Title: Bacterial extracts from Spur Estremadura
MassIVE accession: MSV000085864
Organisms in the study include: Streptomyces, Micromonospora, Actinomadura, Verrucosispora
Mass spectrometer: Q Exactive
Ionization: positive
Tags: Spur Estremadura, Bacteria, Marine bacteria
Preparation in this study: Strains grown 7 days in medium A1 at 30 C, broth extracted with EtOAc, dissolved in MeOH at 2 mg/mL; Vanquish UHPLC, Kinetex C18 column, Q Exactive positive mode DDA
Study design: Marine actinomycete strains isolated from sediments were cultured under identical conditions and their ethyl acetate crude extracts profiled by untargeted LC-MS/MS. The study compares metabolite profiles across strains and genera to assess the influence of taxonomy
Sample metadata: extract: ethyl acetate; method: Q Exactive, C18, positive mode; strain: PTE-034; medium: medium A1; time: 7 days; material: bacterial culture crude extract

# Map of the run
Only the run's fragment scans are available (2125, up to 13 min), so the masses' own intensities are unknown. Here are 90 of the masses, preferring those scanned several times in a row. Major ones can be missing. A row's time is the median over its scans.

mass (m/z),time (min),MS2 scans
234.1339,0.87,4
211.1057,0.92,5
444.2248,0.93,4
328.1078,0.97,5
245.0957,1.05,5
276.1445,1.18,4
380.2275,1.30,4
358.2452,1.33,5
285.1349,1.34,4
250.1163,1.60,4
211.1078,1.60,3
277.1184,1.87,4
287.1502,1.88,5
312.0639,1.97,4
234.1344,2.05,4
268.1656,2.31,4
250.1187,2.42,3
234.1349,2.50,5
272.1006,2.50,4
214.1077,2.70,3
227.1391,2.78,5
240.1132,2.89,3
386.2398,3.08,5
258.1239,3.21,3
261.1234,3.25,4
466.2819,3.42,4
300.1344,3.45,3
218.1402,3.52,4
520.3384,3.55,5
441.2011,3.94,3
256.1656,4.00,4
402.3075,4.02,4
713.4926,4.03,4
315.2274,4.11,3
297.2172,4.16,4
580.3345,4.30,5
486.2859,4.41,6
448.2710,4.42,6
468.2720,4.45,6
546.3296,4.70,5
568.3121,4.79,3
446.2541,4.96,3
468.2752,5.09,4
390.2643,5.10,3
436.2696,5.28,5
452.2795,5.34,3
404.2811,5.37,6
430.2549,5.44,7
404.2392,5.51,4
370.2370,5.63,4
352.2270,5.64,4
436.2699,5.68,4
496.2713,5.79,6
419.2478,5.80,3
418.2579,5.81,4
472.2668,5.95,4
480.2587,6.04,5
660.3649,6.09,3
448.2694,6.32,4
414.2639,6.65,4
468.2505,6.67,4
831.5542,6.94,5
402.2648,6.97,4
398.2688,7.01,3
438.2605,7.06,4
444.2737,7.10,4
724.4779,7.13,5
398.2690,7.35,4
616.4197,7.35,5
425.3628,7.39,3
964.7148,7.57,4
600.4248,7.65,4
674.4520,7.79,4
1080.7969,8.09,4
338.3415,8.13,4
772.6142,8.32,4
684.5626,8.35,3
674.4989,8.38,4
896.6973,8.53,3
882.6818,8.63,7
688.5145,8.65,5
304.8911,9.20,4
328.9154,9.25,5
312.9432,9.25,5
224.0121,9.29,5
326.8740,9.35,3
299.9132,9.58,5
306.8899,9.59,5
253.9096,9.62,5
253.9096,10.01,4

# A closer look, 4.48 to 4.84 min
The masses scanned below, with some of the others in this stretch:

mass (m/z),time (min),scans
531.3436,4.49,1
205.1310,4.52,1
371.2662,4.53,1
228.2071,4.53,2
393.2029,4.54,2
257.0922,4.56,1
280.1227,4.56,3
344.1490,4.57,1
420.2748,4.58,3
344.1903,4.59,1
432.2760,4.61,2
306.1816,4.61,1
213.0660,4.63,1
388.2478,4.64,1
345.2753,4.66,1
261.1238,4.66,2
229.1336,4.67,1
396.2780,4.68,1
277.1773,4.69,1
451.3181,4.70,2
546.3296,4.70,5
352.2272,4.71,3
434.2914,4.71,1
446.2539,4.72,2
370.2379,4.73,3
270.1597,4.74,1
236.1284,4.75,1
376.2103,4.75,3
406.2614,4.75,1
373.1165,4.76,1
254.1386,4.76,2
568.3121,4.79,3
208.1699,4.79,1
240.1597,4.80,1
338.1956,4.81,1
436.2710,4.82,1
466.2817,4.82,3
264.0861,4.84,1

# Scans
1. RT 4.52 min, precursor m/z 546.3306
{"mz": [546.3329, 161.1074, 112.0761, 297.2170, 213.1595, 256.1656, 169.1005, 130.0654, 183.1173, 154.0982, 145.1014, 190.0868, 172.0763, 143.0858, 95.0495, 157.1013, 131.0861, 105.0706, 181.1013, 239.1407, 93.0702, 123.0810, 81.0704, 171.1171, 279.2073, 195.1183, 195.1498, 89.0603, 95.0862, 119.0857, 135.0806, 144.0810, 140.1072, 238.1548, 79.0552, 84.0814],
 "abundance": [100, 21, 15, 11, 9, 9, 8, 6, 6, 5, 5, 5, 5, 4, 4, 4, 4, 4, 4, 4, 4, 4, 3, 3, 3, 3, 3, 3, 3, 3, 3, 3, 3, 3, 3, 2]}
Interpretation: Fragments with one fitting formula: 171.1171 C13H15+, 161.1074 C10H13N2+, 157.1013 C12H13+, 145.1014 C11H13+, 144.0810 C10H10N+, 143.0858 C11H11+, 131.0861 C10H11+, 130.0654 C9H8N+, 123.0810 C8H11O+, 119.0857 C9H11+, 105.0706 C8H9+, 95.0862 C7H11+, 95.0495 C6H7O+, 93.0702 C7H9+, 89.0603 C4H9O2+, 84.0814 C5H10N+, 81.0704 C6H9+, 79.0552 C6H7+. Often a marker: 130.0654 (indole methylene); isomers are possible.

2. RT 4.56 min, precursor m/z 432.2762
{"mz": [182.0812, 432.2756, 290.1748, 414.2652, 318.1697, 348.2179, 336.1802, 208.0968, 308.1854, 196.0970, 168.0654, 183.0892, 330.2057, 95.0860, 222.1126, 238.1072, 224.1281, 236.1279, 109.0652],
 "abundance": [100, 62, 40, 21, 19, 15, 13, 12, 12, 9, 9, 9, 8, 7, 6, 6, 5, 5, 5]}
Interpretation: Likely formula C25H37NO5 ([M+H]+, ion C25H38NO5+). Estimated probability 0.94.
Peak assignments:
- m/z 95.0860 C7H11+
- m/z 109.0652 C7H9O+
- m/z 168.0654 C8H10NO3+
- m/z 182.0812 C9H12NO3+
- m/z 196.0970 C10H14NO3+
- m/z 208.0968 C11H14NO3+
- m/z 222.1126 C12H16NO3+
- m/z 224.1281 C12H18NO3+
- m/z 236.1279 C13H18NO3+
- m/z 238.1072 C12H16NO4+
- m/z 290.1748 C17H24NO3+
- m/z 308.1854 C17H26NO4+
- m/z 318.1697 C18H24NO4+
- m/z 330.2057 C20H28NO3+
- m/z 336.1802 C18H26NO5+ (C7H12 lost)
- m/z 348.2179 C20H30NO4+ (C5H8O lost)
- m/z 414.2652 C25H36NO4+ (H2O lost)
- m/z 432.2756 precursor

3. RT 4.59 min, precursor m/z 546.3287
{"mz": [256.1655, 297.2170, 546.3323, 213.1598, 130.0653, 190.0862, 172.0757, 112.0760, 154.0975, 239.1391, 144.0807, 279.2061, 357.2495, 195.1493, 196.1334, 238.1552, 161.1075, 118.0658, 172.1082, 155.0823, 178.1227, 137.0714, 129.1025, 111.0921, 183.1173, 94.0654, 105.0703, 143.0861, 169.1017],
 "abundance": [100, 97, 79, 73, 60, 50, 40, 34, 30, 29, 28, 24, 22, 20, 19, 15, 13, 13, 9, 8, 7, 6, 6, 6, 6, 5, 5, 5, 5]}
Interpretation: Fragments with one fitting formula: 161.1075 C10H13N2+, 154.0975 C7H12N3O+, 144.0807 C10H10N+, 143.0861 C11H11+, 130.0653 C9H8N+, 118.0658 C8H8N+, 111.0921 C6H11N2+, 105.0703 C8H9+, 94.0654 C6H8N+. Often a marker: 130.0653 (indole methylene); isomers are possible.

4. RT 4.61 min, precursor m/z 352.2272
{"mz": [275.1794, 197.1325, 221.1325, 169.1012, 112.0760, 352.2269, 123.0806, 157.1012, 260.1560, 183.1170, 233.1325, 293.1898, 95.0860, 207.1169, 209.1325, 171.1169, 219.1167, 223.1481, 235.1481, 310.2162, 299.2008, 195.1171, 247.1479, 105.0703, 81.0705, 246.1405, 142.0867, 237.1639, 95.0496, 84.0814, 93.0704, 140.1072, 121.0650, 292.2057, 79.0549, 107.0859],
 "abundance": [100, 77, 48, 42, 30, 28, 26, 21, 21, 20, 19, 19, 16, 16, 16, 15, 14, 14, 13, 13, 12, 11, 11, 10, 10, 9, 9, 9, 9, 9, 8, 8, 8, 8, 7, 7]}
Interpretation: Composition C23H30NO2+; not identified further. Estimated probability 0.99.
Peak assignments:
- m/z 79.0549 C6H7+
- m/z 81.0705 C6H9+
- m/z 84.0814 C5H10N+
- m/z 93.0704 C7H9+
- m/z 95.0496 C6H7O+
- m/z 95.0860 C7H11+
- m/z 105.0703 C8H9+
- m/z 107.0859 C8H11+
- m/z 112.0760 C6H10NO+
- m/z 121.0650 C8H9O+
- m/z 123.0806 C8H11O+
- m/z 140.1072 C8H14NO+
- m/z 142.0867 C7H12NO2+
- m/z 157.1012 C12H13+
- m/z 169.1012 C13H13+
- m/z 171.1169 C13H15+
- m/z 183.1170 C14H15+
- m/z 195.1171 C15H15+
- m/z 197.1325 C15H17+
- m/z 207.1169 C16H15+
- m/z 209.1325 C16H17+
- m/z 219.1167 C17H15+
- m/z 221.1325 C17H17+
- m/z 223.1481 C17H19+
- m/z 233.1325 C18H17+
- m/z 235.1481 C18H19+
- m/z 237.1639 C18H21+
- m/z 247.1479 C19H19+
- m/z 260.1560 C20H20+•
- m/z 275.1794 C21H23+ (C2H7NO2 lost)
- m/z 292.2057 C21H26N+ (C2H4O2 lost)
- m/z 293.1898 C21H25O+ (C2H5NO lost)
- m/z 299.2008 C20H27O2+ (C3H3N lost)
- m/z 310.2162 C21H28NO+ (C2H2O lost)
- m/z 352.2269 precursor

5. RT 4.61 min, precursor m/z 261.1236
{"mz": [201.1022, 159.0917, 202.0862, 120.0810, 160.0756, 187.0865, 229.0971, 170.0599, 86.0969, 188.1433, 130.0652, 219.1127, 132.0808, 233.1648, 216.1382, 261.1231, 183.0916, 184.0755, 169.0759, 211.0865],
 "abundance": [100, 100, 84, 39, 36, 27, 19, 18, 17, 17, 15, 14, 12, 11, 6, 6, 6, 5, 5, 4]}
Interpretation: Composition C14H17N2O3+; not identified further. Estimated probability 1.00. Class: Carboxylic acids and derivatives.
Peak assignments:
- m/z 86.0969 C5H12N+
- m/z 120.0810 C8H10N+
- m/z 130.0652 C9H8N+
- m/z 132.0808 C9H10N+
- m/z 159.0917 C10H11N2+
- m/z 160.0756 C10H10NO+
- m/z 169.0759 C11H9N2+ (C3H8O3 lost)
- m/z 170.0599 C11H8NO+ (C3H9NO2 lost)
- m/z 183.0916 C12H11N2+ (C2H6O3 lost)
- m/z 184.0755 C12H10NO+ (C2H7NO2 lost)
- m/z 187.0865 C11H11N2O+ (C3H6O2 lost)
- m/z 201.1022 C12H13N2O+ (C2H4O2 lost)
- m/z 202.0862 C12H12NO2+ (C2H5NO lost)
- m/z 211.0865 C13H11N2O+
- m/z 219.1127 C12H15N2O2+ (C2H2O lost)
- m/z 229.0971 C13H13N2O2+ (CH4O lost)
- m/z 261.1231 precursor

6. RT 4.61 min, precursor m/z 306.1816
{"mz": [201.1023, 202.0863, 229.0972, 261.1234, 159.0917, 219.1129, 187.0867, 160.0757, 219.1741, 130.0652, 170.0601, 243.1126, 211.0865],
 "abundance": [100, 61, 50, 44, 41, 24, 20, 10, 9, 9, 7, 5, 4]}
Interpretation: Best ion formula, uncertain: C16H24N3O3+. This scan alone may not settle the call. Estimated probability 0.78.
Peak assignments:
- m/z 130.0652 C9H8N+
- m/z 159.0917 C10H11N2+
- m/z 160.0757 C10H10NO+
- m/z 187.0867 C11H11N2O+
- m/z 201.1023 C12H13N2O+
- m/z 202.0863 C12H12NO2+
- m/z 211.0865 C13H11N2O+
- m/z 219.1129 C12H15N2O2+ (C4H9NO lost)
- m/z 219.1741 C15H23O+ (CHN3O2 lost)
- m/z 229.0972 C13H13N2O2+
- m/z 243.1126 C14H15N2O2+
- m/z 261.1234 C14H17N2O3+ (C2H7N lost)

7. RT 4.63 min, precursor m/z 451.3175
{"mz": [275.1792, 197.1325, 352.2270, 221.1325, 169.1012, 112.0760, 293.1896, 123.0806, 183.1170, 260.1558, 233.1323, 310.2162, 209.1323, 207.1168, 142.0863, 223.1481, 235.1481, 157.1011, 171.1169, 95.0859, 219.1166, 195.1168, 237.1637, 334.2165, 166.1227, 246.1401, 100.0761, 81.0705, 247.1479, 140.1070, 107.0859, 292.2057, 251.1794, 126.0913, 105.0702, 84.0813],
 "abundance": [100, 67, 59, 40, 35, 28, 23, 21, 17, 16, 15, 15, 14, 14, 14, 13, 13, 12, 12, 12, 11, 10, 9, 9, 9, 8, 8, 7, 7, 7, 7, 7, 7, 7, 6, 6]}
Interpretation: Fragments with one fitting formula: 171.1169 C13H15+, 169.1012 C13H13+, 157.1011 C12H13+, 107.0859 C8H11+, 105.0702 C8H9+, 100.0761 C5H10NO+, 95.0859 C7H11+, 84.0813 C5H10N+, 81.0705 C6H9+.

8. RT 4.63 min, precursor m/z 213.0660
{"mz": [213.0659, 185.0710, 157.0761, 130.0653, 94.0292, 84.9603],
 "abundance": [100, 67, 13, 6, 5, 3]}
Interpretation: Likely formula C12H8N2O2 ([M+H]+, ion C12H9N2O2+). Estimated probability 0.90.
Peak assignments:
- m/z 94.0292 C5H4NO+
- m/z 130.0653 C9H8N+ (C3HNO2 lost)
- m/z 157.0761 C10H9N2+ (C2O2 lost)
- m/z 185.0710 C11H9N2O+ (CO lost)
- m/z 213.0659 precursor
Structure candidates for C12H8N2O2 [M+H]+, most likely first:
- 2-Amino-3H-phenoxazin-3-one, Nc1cc2nc3ccccc3oc-2cc1=O, p=0.25
- other, p=0.75

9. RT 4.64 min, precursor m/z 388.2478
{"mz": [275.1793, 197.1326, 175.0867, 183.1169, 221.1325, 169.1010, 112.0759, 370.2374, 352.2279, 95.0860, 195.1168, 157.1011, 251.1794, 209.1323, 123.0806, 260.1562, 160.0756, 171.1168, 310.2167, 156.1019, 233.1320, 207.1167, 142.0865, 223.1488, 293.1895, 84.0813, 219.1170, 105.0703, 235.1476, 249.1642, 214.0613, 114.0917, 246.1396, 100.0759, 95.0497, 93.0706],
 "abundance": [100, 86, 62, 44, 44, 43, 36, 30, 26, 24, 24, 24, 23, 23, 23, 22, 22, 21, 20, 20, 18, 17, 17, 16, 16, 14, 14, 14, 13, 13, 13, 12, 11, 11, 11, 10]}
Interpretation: Likely formula C23H33NO4 ([M+H]+, ion C23H34NO4+). Estimated probability 0.80.
Peak assignments:
- m/z 84.0813 C5H10N+
- m/z 93.0706 C7H9+
- m/z 95.0497 C6H7O+
- m/z 95.0860 C7H11+
- m/z 100.0759 C5H10NO+
- m/z 105.0703 C8H9+
- m/z 112.0759 C6H10NO+
- m/z 114.0917 C6H12NO+
- m/z 123.0806 C8H11O+
- m/z 142.0865 C7H12NO2+
- m/z 156.1019 C8H14NO2+
- m/z 157.1011 C12H13+
- m/z 160.0756 C10H10NO+
- m/z 169.1010 C13H13+
- m/z 171.1168 C13H15+
- m/z 183.1169 C14H15+
- m/z 195.1168 C15H15+
- m/z 197.1326 C15H17+
- m/z 207.1167 C16H15+
- m/z 209.1323 C16H17+
- m/z 223.1488 C17H19+
- m/z 251.1794 C19H23+
- m/z 260.1562 C20H20+•
- m/z 275.1793 C21H23+
- m/z 293.1895 C21H25O+
- m/z 310.2167 C21H28NO+ (C2H6O3 lost)
- m/z 352.2279 C23H30NO2+ (2 H2O lost)
- m/z 370.2374 C23H32NO3+ (H2O lost)

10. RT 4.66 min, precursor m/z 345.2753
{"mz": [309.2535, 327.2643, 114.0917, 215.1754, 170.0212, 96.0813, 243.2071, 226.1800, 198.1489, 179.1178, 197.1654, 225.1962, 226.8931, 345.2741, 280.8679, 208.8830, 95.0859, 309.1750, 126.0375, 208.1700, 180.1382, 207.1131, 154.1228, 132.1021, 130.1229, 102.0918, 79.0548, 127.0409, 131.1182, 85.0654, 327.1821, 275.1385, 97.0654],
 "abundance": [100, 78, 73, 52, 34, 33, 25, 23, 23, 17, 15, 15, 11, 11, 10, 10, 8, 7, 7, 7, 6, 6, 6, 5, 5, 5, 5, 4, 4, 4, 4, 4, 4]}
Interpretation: Likely formula C18H36N2O4 ([M+H]+, ion C18H37N2O4+). Estimated probability 0.97.
Peak assignments:
- m/z 79.0548 C6H7+
- m/z 85.0654 C5H9O+
- m/z 95.0859 C7H11+
- m/z 96.0813 C6H10N+
- m/z 97.0654 C6H9O+
- m/z 102.0918 C5H12NO+
- m/z 114.0917 C6H12NO+
- m/z 130.1229 C7H16NO+
- m/z 131.1182 C6H15N2O+
- m/z 132.1021 C6H14NO2+
- m/z 154.1228 C9H16NO+
- m/z 179.1178 C10H15N2O+
- m/z 180.1382 C11H18NO+
- m/z 197.1654 C11H21N2O+
- m/z 198.1489 C11H20NO2+
- m/z 215.1754 C11H23N2O2+
- m/z 225.1962 C13H25N2O+
- m/z 226.1800 C13H24NO2+
- m/z 243.2071 C13H27N2O2+
- m/z 309.2535 C18H33N2O2+ (2 H2O lost)
- m/z 327.2643 C18H35N2O3+ (H2O lost)
- m/z 345.2741 precursor

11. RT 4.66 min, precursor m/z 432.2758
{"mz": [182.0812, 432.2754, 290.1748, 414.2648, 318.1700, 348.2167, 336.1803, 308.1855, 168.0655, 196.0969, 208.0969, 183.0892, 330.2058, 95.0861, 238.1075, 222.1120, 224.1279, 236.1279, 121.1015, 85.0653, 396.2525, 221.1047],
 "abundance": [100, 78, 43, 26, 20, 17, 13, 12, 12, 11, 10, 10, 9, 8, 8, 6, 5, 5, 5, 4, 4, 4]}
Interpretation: Likely formula C25H37NO5 ([M+H]+, ion C25H38NO5+). Estimated probability 0.94.
Peak assignments:
- m/z 85.0653 C5H9O+
- m/z 95.0861 C7H11+
- m/z 121.1015 C9H13+
- m/z 168.0655 C8H10NO3+
- m/z 182.0812 C9H12NO3+
- m/z 196.0969 C10H14NO3+
- m/z 208.0969 C11H14NO3+
- m/z 222.1120 C12H16NO3+
- m/z 224.1279 C12H18NO3+
- m/z 236.1279 C13H18NO3+
- m/z 238.1075 C12H16NO4+
- m/z 290.1748 C17H24NO3+
- m/z 308.1855 C17H26NO4+
- m/z 318.1700 C18H24NO4+
- m/z 330.2058 C20H28NO3+
- m/z 336.1803 C18H26NO5+ (C7H12 lost)
- m/z 348.2167 C20H30NO4+ (C5H8O lost)
- m/z 396.2525 C25H34NO3+ (2 H2O lost)
- m/z 414.2648 C25H36NO4+ (H2O lost)
- m/z 432.2754 precursor

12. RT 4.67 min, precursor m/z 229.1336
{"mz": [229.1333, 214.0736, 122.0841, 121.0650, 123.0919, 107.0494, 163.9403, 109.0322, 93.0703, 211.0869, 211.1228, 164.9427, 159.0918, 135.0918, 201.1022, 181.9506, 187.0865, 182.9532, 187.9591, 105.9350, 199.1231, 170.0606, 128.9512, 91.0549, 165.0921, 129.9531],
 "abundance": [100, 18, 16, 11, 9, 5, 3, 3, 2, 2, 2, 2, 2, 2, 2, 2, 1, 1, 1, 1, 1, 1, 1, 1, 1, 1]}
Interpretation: Likely formula C14H16N2O ([M+H]+, ion C14H17N2O+). Estimated probability 0.87.
Peak assignments:
- m/z 91.0549 C7H7+
- m/z 93.0703 C7H9+
- m/z 107.0494 C7H7O+
- m/z 121.0650 C8H9O+
- m/z 122.0841 C7H10N2+•
- m/z 123.0919 C7H11N2+
- m/z 135.0918 C8H11N2+ (C6H6O lost)
- m/z 159.0918 C10H11N2+ (C4H6O lost)
- m/z 170.0606 C11H8NO+ (C3H9N lost)
- m/z 187.0865 C11H11N2O+ (C3H6 lost)
- m/z 199.1231 C13H15N2+ (CH2O lost)
- m/z 201.1022 C12H13N2O+ (C2H4 lost)
- m/z 211.1228 C14H15N2+ (H2O lost)
- m/z 229.1333 precursor

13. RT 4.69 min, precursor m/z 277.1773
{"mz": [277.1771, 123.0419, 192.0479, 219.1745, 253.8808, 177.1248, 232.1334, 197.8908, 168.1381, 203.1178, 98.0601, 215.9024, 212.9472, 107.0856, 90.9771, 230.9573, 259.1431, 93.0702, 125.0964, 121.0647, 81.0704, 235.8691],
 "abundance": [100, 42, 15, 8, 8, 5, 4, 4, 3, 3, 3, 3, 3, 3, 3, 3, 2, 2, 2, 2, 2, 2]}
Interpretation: Best ion formula, uncertain: C15H26NaO3+. Estimated probability 0.69.
Peak assignments:
- m/z 81.0704 C6H9+
- m/z 93.0702 C7H9+
- m/z 107.0856 C8H11+
- m/z 121.0647 C8H9O+
- m/z 123.0419 C5H8NaO2+
- m/z 125.0964 C8H13O+
- m/z 177.1248 C10H18NaO+
- m/z 219.1745 C15H23O+
- m/z 277.1771 precursor

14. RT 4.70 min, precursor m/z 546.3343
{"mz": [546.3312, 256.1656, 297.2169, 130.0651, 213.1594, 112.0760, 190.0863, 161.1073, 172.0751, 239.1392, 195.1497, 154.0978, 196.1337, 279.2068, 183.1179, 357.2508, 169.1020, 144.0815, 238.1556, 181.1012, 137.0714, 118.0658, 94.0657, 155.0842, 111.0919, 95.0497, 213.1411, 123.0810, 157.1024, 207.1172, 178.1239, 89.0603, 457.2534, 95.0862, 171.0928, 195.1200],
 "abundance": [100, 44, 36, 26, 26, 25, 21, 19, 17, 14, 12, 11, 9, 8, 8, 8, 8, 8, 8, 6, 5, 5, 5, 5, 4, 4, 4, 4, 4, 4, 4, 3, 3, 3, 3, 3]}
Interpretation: Fragments with one fitting formula: 169.1020 C13H13+, 161.1073 C10H13N2+, 157.1024 C12H13+, 144.0815 C10H10N+, 130.0651 C9H8N+, 123.0810 C8H11O+, 118.0658 C8H8N+, 111.0919 C6H11N2+, 95.0862 C7H11+, 95.0497 C6H7O+, 94.0657 C6H8N+, 89.0603 C4H9O2+. Often a marker: 130.0651 (indole methylene); isomers are possible.

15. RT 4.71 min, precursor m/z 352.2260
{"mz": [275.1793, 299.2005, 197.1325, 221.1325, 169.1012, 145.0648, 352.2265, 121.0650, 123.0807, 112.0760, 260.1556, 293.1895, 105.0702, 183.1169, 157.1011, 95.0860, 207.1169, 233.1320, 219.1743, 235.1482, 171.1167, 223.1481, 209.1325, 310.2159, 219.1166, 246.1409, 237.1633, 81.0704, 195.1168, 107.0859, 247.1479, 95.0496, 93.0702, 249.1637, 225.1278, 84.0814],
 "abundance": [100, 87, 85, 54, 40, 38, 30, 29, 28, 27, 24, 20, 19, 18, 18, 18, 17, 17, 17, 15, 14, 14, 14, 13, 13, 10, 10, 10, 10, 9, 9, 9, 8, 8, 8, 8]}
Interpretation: Elutes with scan 9, and together they fit one molecule, C23H33NO4, as [M+H]+ there and [M+H-2H2O]+ here. The ion is then C23H30NO2+.
Peak assignments:
- m/z 81.0704 C6H9+
- m/z 84.0814 C5H10N+
- m/z 93.0702 C7H9+
- m/z 95.0496 C6H7O+
- m/z 95.0860 C7H11+
- m/z 105.0702 C8H9+
- m/z 107.0859 C8H11+
- m/z 112.0760 C6H10NO+
- m/z 121.0650 C8H9O+
- m/z 123.0807 C8H11O+
- m/z 145.0648 C10H9O+
- m/z 157.1011 C12H13+
- m/z 169.1012 C13H13+
- m/z 171.1167 C13H15+
- m/z 183.1169 C14H15+
- m/z 195.1168 C15H15+
- m/z 197.1325 C15H17+
- m/z 207.1169 C16H15+
- m/z 209.1325 C16H17+
- m/z 219.1166 C17H15+
- m/z 219.1743 C15H23O+
- m/z 221.1325 C17H17+
- m/z 223.1481 C17H19+
- m/z 225.1278 C16H17O+
- m/z 233.1320 C18H17+
- m/z 235.1482 C18H19+
- m/z 237.1633 C18H21+
- m/z 246.1409 C19H18+•
- m/z 247.1479 C19H19+
- m/z 249.1637 C19H21+
- m/z 260.1556 C20H20+•
- m/z 275.1793 C21H23+ (C2H7NO2 lost)
- m/z 293.1895 C21H25O+ (C2H5NO lost)
- m/z 299.2005 C20H27O2+ (C3H3N lost)
- m/z 310.2159 C21H28NO+ (C2H2O lost)
- m/z 352.2265 precursor

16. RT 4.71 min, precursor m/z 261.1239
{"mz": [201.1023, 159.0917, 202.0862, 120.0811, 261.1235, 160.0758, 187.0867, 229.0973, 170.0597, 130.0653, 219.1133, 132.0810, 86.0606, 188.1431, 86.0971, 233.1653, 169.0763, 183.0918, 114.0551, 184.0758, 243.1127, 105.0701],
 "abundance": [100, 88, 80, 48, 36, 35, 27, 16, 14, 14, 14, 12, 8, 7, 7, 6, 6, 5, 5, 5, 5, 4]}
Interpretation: [M+H]+ of C14H16N2O3; best candidate, uncertain: methyl (2S)-2-acetamido-3-(1H-indol-3-yl)propanoate, COC(=O)C(Cc1c[nH]c2ccccc12)NC(C)=O. Estimated probability 0.65. Class: Carboxylic acids and derivatives.
Peak assignments:
- m/z 86.0606 C4H8NO+
- m/z 86.0971 C5H12N+
- m/z 105.0701 C8H9+
- m/z 114.0551 C5H8NO2+
- m/z 120.0811 C8H10N+
- m/z 130.0653 C9H8N+
- m/z 132.0810 C9H10N+
- m/z 159.0917 C10H11N2+
- m/z 160.0758 C10H10NO+
- m/z 169.0763 C11H9N2+ (C3H8O3 lost)
- m/z 170.0597 C11H8NO+ (C3H9NO2 lost)
- m/z 183.0918 C12H11N2+ (C2H6O3 lost)
- m/z 184.0758 C12H10NO+ (C2H7NO2 lost)
- m/z 187.0867 C11H11N2O+ (C3H6O2 lost)
- m/z 201.1023 C12H13N2O+ (C2H4O2 lost)
- m/z 202.0862 C12H12NO2+ (C2H5NO lost)
- m/z 219.1133 C12H15N2O2+ (C2H2O lost)
- m/z 229.0973 C13H13N2O2+ (CH4O lost)
- m/z 243.1127 C14H15N2O2+ (H2O lost)
- m/z 261.1235 precursor
Structure candidates for C14H16N2O3 [M+H]+, most likely first:
- methyl (2S)-2-acetamido-3-(1H-indol-3-yl)propanoate, COC(=O)C(Cc1c[nH]c2ccccc12)NC(C)=O, p=0.65
- N-acetyl-N-[2-(5-hydroxy-1H-indol-3-yl)ethyl]acetamide, CC(=O)N(CCc1c[nH]c2ccc(O)cc12)C(C)=O, p=0.06
- other, p=0.29

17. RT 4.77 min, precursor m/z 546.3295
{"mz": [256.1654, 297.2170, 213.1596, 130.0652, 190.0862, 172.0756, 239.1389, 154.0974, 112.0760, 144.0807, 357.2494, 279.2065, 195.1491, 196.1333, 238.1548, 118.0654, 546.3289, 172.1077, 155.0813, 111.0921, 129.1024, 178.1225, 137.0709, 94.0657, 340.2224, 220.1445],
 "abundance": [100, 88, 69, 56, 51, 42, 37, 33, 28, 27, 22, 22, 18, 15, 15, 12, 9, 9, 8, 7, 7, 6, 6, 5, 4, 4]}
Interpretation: Fragments with one fitting formula: 172.1077 C7H14N3O2+, 154.0974 C7H12N3O+, 144.0807 C10H10N+, 130.0652 C9H8N+, 118.0654 C8H8N+, 111.0921 C6H11N2+, 94.0657 C6H8N+. Often a marker: 130.0652 (indole methylene); isomers are possible.

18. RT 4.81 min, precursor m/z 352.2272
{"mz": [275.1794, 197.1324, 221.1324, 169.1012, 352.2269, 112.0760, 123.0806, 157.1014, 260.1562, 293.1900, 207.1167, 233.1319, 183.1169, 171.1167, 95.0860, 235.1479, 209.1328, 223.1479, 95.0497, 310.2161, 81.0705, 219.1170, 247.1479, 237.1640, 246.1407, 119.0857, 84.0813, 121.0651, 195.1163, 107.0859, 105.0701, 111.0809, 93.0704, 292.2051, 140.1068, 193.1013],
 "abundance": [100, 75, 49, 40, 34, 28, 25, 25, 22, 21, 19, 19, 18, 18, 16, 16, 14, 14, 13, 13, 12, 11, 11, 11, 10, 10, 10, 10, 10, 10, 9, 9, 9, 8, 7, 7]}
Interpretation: Appears at about the same time as scan 9, and together they fit one molecule, C23H33NO4, as [M+H]+ there and [M+H-2H2O]+ here. The ion is then C23H30NO2+.
Peak assignments:
- m/z 81.0705 C6H9+
- m/z 84.0813 C5H10N+
- m/z 93.0704 C7H9+
- m/z 95.0497 C6H7O+
- m/z 95.0860 C7H11+
- m/z 105.0701 C8H9+
- m/z 107.0859 C8H11+
- m/z 111.0809 C7H11O+
- m/z 112.0760 C6H10NO+
- m/z 119.0857 C9H11+
- m/z 121.0651 C8H9O+
- m/z 123.0806 C8H11O+
- m/z 140.1068 C8H14NO+
- m/z 157.1014 C12H13+
- m/z 169.1012 C13H13+
- m/z 171.1167 C13H15+
- m/z 183.1169 C14H15+
- m/z 193.1013 C15H13+
- m/z 195.1163 C15H15+
- m/z 197.1324 C15H17+
- m/z 207.1167 C16H15+
- m/z 209.1328 C16H17+
- m/z 219.1170 C17H15+
- m/z 221.1324 C17H17+
- m/z 223.1479 C17H19+
- m/z 233.1319 C18H17+
- m/z 235.1479 C18H19+
- m/z 237.1640 C18H21+
- m/z 246.1407 C19H18+•
- m/z 247.1479 C19H19+
- m/z 260.1562 C20H20+•
- m/z 275.1794 C21H23+ (C2H7NO2 lost)
- m/z 292.2051 C21H26N+ (C2H4O2 lost)
- m/z 293.1900 C21H25O+ (C2H5NO lost)
- m/z 310.2161 C21H28NO+ (C2H2O lost)
- m/z 352.2269 precursor

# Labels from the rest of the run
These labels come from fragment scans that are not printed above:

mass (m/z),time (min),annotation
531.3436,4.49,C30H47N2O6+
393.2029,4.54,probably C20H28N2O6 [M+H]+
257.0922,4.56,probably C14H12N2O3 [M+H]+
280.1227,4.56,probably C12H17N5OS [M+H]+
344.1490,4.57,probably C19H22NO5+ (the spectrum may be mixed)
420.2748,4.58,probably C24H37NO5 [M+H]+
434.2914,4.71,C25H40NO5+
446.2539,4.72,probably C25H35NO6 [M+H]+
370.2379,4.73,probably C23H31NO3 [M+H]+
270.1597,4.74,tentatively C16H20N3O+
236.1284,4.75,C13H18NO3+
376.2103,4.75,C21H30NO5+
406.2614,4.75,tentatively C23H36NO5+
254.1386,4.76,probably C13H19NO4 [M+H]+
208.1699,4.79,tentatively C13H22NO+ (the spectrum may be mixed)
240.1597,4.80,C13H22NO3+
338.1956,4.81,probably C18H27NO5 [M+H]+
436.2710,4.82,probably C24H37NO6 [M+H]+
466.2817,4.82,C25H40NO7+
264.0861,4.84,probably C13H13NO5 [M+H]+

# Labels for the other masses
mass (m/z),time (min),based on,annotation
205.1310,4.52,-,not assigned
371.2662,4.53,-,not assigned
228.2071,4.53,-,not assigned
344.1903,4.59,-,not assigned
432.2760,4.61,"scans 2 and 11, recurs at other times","probably C25H37NO5 [M+H]+ (perhaps background, or a peak's tail)"
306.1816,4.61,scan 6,tentatively C16H24N3O3+
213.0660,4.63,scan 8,probably C12H8N2O2 [M+H]+
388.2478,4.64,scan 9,probably C23H33NO4 [M+H]+
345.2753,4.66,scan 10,probably C18H36N2O4 [M+H]+
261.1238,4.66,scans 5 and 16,"tentatively methyl (2S)-2-acetamido-3-(1H-indol-3-yl)propanoate, C14H16N2O3 [M+H]+"
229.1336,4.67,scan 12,probably C14H16N2O [M+H]+
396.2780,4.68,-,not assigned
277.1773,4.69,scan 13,tentatively C15H26NaO3+
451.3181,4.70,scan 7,not assigned
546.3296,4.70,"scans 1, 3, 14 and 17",not assigned
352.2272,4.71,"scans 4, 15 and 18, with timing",probably [M+H-2H2O]+ of the molecule that gives 388.2478 (C23H33NO4)
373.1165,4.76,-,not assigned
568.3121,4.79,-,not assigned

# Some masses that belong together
- At 4.64 min, 2 masses probably come from one molecule, C23H33NO4: 388.2478 [M+H]+ and 352.2272 [M+H-2H2O]+.